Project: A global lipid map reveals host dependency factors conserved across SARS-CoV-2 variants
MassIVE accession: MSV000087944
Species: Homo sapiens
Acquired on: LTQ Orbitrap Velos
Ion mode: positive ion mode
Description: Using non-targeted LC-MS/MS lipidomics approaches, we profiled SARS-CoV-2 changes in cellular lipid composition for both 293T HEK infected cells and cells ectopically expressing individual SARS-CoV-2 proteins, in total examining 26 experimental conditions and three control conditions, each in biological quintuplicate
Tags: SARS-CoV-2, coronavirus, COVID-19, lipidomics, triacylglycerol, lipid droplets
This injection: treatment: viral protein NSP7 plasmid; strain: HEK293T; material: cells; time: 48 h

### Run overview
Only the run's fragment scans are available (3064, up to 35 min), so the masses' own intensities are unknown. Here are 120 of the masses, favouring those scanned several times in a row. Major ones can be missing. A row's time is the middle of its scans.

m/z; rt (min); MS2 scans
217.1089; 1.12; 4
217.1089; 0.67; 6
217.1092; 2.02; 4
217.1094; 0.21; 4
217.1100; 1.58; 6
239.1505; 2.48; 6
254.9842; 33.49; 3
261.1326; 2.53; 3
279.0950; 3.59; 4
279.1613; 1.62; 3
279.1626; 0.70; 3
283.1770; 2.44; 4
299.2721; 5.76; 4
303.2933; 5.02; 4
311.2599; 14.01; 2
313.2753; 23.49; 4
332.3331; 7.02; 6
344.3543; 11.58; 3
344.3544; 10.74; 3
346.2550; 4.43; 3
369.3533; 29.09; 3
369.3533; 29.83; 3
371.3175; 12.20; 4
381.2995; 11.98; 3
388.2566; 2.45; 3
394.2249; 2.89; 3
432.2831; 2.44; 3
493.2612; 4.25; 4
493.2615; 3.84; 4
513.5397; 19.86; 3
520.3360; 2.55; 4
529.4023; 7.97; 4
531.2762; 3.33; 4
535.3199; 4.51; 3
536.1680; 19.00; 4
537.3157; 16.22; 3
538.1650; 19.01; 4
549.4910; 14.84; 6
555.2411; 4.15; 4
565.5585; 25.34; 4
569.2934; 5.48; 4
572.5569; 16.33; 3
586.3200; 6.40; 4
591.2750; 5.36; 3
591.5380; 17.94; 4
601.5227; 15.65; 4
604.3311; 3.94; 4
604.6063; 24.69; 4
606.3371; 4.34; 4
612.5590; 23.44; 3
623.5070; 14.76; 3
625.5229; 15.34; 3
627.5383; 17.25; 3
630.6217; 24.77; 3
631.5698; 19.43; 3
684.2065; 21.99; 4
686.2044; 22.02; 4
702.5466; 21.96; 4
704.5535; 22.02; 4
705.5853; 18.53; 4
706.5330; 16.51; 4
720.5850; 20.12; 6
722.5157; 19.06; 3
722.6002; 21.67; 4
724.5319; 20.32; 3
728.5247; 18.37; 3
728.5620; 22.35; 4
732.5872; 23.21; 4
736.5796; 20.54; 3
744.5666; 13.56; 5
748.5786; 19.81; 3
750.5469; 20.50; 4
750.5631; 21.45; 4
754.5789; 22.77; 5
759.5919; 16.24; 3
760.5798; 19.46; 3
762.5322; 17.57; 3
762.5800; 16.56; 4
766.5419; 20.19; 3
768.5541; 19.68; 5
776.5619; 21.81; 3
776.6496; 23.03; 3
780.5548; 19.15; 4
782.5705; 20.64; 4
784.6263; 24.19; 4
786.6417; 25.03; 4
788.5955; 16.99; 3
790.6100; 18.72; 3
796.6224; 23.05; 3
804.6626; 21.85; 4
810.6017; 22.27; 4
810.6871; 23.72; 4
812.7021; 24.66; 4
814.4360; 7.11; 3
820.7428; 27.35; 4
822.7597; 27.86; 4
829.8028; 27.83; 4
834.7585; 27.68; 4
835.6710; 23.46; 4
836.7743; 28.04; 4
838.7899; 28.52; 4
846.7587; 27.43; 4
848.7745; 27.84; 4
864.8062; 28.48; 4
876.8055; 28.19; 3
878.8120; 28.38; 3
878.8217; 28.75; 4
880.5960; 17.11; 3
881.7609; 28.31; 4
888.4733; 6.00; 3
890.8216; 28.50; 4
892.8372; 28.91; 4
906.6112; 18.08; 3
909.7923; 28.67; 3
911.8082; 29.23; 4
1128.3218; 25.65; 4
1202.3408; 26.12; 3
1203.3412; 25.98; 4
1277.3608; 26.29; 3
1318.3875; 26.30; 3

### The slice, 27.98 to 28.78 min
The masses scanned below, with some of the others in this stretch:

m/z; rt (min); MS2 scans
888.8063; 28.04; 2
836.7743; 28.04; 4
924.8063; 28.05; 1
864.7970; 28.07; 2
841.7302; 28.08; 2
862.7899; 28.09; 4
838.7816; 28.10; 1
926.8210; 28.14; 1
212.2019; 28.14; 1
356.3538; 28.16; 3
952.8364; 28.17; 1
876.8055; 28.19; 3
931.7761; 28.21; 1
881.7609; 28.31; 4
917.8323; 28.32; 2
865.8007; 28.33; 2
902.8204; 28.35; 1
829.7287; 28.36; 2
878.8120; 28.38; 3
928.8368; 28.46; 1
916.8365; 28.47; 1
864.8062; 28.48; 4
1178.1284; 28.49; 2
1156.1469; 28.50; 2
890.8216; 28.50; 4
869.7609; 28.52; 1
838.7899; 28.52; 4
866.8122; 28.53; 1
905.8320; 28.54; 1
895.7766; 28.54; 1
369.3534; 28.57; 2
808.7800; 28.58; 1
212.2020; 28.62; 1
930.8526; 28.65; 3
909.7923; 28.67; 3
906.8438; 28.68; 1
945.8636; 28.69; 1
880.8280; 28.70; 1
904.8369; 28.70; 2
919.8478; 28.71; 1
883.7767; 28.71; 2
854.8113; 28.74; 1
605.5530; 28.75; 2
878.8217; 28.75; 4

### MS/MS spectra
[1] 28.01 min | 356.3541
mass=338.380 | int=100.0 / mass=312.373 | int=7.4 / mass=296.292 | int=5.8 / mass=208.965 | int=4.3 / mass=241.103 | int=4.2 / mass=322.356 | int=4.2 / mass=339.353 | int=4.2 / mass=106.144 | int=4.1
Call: Ion formula C22H46NO2+; adduct and structure open. Much of the strong signal is not assigned to this ion.

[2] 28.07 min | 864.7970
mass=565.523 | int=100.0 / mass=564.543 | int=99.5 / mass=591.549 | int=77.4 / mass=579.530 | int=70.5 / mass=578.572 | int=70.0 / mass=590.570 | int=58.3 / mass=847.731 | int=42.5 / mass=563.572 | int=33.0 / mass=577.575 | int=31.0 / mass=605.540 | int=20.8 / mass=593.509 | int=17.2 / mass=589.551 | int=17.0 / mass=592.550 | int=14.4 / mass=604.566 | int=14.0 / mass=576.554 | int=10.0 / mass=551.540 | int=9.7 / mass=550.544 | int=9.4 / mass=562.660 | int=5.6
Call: Best ion formula, uncertain: C54H104NO6+. The selected precursor is its M+2 isotope peak.

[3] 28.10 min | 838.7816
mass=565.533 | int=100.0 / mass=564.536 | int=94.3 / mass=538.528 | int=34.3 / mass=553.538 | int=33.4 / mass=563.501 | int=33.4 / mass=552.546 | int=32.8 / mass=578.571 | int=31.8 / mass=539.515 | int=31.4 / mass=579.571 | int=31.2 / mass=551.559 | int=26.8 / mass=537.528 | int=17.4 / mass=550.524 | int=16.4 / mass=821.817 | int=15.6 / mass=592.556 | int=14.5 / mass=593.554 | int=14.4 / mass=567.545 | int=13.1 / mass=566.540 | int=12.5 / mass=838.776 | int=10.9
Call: Best ion formula, uncertain: C52H102NO6+. The selected precursor is its M+2 isotope peak.

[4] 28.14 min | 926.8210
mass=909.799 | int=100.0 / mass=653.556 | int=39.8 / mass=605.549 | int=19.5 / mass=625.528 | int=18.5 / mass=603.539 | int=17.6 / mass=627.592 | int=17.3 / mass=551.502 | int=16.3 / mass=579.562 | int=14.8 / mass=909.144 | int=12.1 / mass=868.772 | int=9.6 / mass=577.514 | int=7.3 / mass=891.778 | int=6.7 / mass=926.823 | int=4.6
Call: Best ion formula, uncertain: C59H108NO6+.
Peaks:
  603.539 = C39H71O4+
  653.556 = C43H73O4+
  909.799 = C59H105O6+
  926.823 = C59H108NO6+ precursor

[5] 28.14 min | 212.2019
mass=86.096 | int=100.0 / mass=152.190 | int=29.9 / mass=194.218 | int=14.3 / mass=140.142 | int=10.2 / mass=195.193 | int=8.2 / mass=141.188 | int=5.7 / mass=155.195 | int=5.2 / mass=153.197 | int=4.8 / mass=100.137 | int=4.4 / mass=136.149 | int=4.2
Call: Best ion formula, uncertain: C13H26NO+. This scan alone may not settle the call.

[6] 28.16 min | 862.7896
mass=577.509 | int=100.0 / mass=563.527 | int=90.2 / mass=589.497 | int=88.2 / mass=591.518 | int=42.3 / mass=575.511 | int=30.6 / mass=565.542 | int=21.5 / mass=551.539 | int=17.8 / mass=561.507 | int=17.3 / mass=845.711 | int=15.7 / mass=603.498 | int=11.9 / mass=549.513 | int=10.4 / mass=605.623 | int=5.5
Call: Best ion formula, uncertain: C54H104NO6+.

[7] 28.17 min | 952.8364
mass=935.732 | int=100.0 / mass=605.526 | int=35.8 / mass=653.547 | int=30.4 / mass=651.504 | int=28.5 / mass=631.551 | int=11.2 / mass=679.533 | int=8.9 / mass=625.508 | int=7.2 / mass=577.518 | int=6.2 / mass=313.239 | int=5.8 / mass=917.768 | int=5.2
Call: Ion formula C61H110NO6+; adduct and structure open. Much of the strong signal is not assigned to this ion.

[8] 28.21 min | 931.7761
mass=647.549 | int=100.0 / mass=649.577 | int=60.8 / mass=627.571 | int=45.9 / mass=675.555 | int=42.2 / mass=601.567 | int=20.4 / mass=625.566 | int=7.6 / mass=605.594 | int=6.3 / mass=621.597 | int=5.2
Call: Ion formula C59H104NaO6+; adduct and structure open. Likely class: Glycerolipids. This scan alone may not settle the call.
Peaks:
  621.597 = C42H78NaO+
  627.571 = C40H76NaO3+
  649.577 = C39H78NaO5+
  675.555 = C40H76NaO6+

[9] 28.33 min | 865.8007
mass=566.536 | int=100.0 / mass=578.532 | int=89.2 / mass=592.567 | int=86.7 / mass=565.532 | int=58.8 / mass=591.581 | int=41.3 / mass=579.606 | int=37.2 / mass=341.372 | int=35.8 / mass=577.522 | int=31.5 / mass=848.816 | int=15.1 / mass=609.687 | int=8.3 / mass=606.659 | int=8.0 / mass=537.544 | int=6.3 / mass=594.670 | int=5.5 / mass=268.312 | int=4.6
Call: Best ion formula, uncertain: C53H105N2O6+. This scan alone may not settle the call.

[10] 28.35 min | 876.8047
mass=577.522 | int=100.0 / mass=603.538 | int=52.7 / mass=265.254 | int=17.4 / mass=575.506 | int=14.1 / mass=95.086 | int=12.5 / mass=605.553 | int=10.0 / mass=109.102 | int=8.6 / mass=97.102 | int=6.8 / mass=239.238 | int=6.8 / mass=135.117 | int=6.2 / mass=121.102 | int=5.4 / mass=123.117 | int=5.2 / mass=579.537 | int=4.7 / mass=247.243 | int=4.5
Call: Lipid: TG 52:2 (C55H102O6, [M+NH4]+). Sum composition; the individual chains are not resolved.
Peaks:
  95.086 = C7H11+
  97.102 = C7H13+
  109.102 = C8H13+
  121.102 = C9H13+
  123.117 = C9H15+
  135.117 = C10H15+
  239.238 = C16H31O+
  247.243 = C18H31+
  265.254 = C18H33O+
  575.506 = C37H67O4+
  577.522 = C37H69O4+
  579.537 = C37H71O4+
  603.538 = C39H71O4+
  605.553 = C39H73O4+

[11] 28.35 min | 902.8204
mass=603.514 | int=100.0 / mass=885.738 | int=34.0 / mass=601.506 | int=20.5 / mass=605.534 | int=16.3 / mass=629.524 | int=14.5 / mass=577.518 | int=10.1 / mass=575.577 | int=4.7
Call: Best ion formula, uncertain: C57H108NO6+. Much of the strong signal is not assigned to this ion.

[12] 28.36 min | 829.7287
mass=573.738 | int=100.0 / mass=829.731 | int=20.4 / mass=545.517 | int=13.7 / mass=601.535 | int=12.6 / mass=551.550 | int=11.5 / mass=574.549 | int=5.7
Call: Ion formula C51H98NaO6+; adduct and structure open. This scan alone may not settle the call. Much of the strong signal is not assigned to this ion.

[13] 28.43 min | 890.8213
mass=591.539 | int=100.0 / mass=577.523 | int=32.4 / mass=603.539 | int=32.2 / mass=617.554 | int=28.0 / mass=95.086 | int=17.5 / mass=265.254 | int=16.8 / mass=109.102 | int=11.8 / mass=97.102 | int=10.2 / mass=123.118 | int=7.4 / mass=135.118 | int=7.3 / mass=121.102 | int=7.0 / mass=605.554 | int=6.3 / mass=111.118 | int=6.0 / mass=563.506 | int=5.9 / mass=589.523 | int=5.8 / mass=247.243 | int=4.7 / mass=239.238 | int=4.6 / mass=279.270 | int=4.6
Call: [M+NH4]+ of TG 53:2, C56H104O6 (rule-based lipid annotation).
Peaks:
  95.086 = C7H11+
  97.102 = C7H13+
  109.102 = C8H13+
  111.118 = C8H15+
  121.102 = C9H13+
  123.118 = C9H15+
  135.118 = C10H15+
  239.238 = C16H31O+
  247.243 = C18H31+
  265.254 = C18H33O+
  279.270 = C19H35O+
  563.506 = C36H67O4+
  577.523 = C37H69O4+
  589.523 = C38H69O4+
  591.539 = C38H71O4+
  603.539 = C39H71O4+
  605.554 = C39H73O4+
  617.554 = C40H73O4+

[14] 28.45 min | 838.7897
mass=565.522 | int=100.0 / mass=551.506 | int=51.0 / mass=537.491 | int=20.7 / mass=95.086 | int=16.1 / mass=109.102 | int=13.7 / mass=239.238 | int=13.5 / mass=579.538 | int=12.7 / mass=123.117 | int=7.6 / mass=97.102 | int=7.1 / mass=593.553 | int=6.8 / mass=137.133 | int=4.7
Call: Level 3: TG 49:0 | C52H100O6 | [M+NH4]+. Only the total of carbons and double bonds is known.
Peaks:
  95.086 = C7H11+
  97.102 = C7H13+
  109.102 = C8H13+
  123.117 = C9H15+
  137.133 = C10H17+
  239.238 = C16H31O+
  537.491 = C34H65O4+
  551.506 = C35H67O4+
  565.522 = C36H69O4+
  579.538 = C37H71O4+
  593.553 = C38H73O4+

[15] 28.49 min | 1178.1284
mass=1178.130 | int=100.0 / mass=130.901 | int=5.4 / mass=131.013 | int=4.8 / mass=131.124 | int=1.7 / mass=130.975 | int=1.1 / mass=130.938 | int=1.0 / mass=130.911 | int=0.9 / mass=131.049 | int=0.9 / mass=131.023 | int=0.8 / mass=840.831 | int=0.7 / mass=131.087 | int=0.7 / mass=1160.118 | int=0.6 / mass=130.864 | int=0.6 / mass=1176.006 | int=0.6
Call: Mass differences fit H2O to 1160.118. Low-mass fragments fit 131.087 C10H11+.

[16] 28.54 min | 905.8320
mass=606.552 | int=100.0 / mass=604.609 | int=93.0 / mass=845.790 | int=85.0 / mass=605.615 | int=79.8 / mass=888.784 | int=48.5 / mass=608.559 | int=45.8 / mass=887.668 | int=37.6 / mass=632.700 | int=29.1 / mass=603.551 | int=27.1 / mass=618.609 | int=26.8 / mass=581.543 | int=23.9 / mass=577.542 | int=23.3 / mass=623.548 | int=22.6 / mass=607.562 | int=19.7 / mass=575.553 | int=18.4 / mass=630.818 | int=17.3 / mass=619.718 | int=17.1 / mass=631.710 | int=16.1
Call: Ion formula C56H109N2O6+; adduct and structure open. Another ion of the same compound would help confirm this.
Peaks:
  575.553 = C37H71N2O2+
  603.551 = C38H71N2O3+
  606.552 = C38H72NO4+
  619.718 = C44H91+
  845.790 = C54H103NO5+•

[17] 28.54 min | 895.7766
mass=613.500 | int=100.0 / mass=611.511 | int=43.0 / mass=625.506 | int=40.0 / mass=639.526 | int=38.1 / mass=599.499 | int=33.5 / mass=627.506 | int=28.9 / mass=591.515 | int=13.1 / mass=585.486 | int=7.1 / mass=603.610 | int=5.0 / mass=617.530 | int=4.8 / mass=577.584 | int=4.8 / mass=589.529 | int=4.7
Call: Elutes with scan 13, and together they fit one molecule, C56H104O6, as [M+NH4]+ there and [M+Na]+ here. The ion is then C56H104NaO6+.

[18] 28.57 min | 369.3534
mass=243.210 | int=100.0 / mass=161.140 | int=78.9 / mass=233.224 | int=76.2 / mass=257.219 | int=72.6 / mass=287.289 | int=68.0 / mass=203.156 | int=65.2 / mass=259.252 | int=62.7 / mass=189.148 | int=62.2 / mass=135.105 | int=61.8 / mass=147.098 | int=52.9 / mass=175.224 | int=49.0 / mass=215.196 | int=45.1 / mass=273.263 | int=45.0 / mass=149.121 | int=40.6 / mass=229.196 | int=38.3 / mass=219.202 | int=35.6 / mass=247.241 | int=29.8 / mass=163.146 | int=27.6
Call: Best ion formula, uncertain: C27H45+. This scan alone may not settle the call. Much of the strong signal is not assigned to this ion.

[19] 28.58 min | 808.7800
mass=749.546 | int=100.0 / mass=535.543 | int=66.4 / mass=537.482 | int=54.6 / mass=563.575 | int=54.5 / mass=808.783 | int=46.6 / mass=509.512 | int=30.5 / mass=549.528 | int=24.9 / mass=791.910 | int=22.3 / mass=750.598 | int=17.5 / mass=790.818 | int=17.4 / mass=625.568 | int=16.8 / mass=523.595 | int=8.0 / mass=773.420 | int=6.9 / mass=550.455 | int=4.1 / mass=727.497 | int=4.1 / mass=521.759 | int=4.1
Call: Best ion formula, uncertain: C51H102NO5+. This scan alone may not settle the call.

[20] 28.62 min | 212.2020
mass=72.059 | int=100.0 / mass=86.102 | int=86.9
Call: Best ion formula, uncertain: C13H26NO+. Much of the strong signal is not assigned to this ion.

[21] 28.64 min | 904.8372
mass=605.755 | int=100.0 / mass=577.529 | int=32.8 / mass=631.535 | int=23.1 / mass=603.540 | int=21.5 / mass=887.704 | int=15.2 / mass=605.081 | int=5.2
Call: Ion formula C57H110NO6+; adduct and structure open.

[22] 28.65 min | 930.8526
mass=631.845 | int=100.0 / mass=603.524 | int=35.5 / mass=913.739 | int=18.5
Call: Best ion formula, uncertain: C59H112NO6+. This scan alone may not settle the call.

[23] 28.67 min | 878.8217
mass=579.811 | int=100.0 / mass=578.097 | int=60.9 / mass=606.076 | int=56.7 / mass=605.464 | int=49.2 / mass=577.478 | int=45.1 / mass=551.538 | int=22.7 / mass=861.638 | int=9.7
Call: Best ion formula, uncertain: C55H108NO6+. Much of the strong signal is not assigned to this ion.

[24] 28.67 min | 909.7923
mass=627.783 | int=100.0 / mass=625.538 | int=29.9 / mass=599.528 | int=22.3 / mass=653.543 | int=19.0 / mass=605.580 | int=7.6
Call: Best ion formula, uncertain: C57H106NaO6+.

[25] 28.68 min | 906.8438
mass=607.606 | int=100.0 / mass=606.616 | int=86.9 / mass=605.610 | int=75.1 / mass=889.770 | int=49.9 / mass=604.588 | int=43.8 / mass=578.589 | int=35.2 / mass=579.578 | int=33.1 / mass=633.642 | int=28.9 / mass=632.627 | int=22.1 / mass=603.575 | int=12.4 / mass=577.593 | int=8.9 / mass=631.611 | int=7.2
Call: Best ion formula, uncertain: C57H110NO6+. The selected precursor is its M+2 isotope peak.

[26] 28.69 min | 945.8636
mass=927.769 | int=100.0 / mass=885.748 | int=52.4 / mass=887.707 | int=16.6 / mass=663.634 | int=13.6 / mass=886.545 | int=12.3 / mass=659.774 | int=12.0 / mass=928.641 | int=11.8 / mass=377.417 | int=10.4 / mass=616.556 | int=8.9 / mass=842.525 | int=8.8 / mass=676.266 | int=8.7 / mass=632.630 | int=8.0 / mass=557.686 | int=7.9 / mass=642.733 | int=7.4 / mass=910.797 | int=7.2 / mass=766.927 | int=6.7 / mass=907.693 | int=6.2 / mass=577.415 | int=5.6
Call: Best ion formula, uncertain: C59H113N2O6+. Another ion of the same compound would help confirm this.

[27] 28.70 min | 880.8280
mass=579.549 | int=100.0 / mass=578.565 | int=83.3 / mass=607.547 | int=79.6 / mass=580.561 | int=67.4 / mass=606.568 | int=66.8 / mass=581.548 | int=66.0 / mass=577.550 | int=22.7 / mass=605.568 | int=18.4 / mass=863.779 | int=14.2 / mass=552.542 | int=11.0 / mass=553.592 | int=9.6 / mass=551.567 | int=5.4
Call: Best ion formula, uncertain: C55H108NO6+. The selected precursor is its M+2 isotope peak.

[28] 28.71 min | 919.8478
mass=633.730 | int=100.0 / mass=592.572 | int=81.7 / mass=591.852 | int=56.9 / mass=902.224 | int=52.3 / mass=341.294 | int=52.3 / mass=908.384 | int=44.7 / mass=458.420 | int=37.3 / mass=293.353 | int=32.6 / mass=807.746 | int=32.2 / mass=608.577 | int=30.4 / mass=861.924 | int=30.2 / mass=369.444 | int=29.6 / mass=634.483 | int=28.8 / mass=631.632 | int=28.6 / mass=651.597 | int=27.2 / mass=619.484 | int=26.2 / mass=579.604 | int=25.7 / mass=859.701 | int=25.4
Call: Best ion formula, uncertain: C57H111N2O6+. Another ion of the same compound would help confirm this.

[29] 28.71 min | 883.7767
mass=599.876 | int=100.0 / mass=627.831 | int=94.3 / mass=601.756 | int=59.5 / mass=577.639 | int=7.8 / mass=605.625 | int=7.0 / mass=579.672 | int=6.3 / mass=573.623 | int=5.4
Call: Ion formula C55H104NaO6+; adduct and structure open. This scan alone may not settle the call. Much of the strong signal is not assigned to this ion.

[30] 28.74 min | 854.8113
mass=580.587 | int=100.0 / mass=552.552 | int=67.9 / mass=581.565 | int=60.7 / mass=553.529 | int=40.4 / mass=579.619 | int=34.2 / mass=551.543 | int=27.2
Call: Best ion formula, uncertain: C53H106NO6+. The selected precursor is its M+2 isotope peak.

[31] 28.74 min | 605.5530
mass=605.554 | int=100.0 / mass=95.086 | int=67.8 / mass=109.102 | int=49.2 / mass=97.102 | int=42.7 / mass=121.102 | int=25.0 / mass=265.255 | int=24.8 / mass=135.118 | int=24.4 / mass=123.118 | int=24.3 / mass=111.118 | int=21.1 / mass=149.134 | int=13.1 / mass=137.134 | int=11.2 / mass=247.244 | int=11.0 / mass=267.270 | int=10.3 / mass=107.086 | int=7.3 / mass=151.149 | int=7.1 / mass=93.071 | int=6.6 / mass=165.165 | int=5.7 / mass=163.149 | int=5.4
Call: Ion formula C39H73O4+; adduct and structure open. Likely class: Glycerolipids.
Peaks:
  93.071 = C7H9+
  95.086 = C7H11+
  97.102 = C7H13+
  107.086 = C8H11+
  109.102 = C8H13+
  111.118 = C8H15+
  121.102 = C9H13+
  123.118 = C9H15+
  135.118 = C10H15+
  137.134 = C10H17+
  149.134 = C11H17+
  151.149 = C11H19+
  163.149 = C12H19+
  165.165 = C12H21+
  247.244 = C18H31+
  265.255 = C18H33O+
  267.270 = C18H35O+
  605.554 = C39H73O4+ precursor

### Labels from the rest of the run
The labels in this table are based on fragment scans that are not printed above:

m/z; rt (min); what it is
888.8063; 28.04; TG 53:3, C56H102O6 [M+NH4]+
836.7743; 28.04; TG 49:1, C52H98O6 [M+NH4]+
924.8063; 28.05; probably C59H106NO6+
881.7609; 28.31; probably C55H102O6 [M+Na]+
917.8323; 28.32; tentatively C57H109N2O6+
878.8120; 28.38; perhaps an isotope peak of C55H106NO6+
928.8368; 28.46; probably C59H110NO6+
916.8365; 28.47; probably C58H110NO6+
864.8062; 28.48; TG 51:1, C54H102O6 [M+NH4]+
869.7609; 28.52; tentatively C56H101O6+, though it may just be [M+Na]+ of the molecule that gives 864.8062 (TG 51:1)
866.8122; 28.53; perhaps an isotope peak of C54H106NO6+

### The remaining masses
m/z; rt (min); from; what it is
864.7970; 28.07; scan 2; perhaps an isotope peak of C54H104NO6+
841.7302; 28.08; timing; probably [M+Na]+ of the molecule that gives 836.7743 (TG 49:1)
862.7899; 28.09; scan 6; tentatively C54H104NO6+
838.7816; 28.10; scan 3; perhaps an isotope peak of C52H102NO6+
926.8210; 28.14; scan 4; tentatively C59H108NO6+
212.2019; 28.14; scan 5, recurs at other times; tentatively C13H26NO+ (perhaps background, or a peak's tail)
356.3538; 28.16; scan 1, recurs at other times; probably C22H46NO2+ (the spectrum may be mixed) (perhaps background, or a peak's tail)
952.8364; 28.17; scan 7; probably C61H110NO6+ (the spectrum may be mixed)
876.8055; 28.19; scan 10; TG 52:2, C55H102O6 [M+NH4]+
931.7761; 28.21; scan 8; probably C59H104NaO6+
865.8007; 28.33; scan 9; tentatively C53H105N2O6+
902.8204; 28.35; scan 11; tentatively C57H108NO6+ (the spectrum may be mixed)
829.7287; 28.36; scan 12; probably C51H98NaO6+ (the spectrum may be mixed)
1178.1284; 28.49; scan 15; unassigned
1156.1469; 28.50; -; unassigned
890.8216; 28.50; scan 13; TG 53:2, C56H104O6 [M+NH4]+
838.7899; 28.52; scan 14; TG 49:0, C52H100O6 [M+NH4]+
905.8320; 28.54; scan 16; probably C56H109N2O6+
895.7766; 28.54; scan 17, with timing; probably [M+Na]+ of the molecule that gives 890.8216 (TG 53:2)
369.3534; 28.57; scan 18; tentatively C27H45+ (the spectrum may be mixed)
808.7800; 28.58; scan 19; tentatively C51H102NO5+
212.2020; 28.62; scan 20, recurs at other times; tentatively C13H26NO+ (the spectrum may be mixed) (perhaps background, or a peak's tail)
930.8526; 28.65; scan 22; tentatively C59H112NO6+
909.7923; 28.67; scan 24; tentatively C57H106NaO6+
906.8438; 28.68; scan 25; perhaps an isotope peak of C57H110NO6+
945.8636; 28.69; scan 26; tentatively C59H113N2O6+
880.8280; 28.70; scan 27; perhaps an isotope peak of C55H108NO6+
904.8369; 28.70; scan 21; probably C57H110NO6+
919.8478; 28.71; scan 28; tentatively C57H111N2O6+
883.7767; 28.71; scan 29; probably C55H104NaO6+ (the spectrum may be mixed)
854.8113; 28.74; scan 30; perhaps an isotope peak of C53H106NO6+
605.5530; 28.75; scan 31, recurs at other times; C39H73O4+ (perhaps background, or a peak's tail)
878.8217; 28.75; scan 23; tentatively C55H108NO6+ (the spectrum may be mixed)

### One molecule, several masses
- At 28.04 min, 2 masses probably come from one molecule, TG 49:1 (C52H98O6): 836.7743 [M+NH4]+ and 841.7302 [M+Na]+.
- At 28.50 min, 2 masses probably come from one molecule, TG 53:2 (C56H104O6): 890.8216 [M+NH4]+ and 895.7766 [M+Na]+.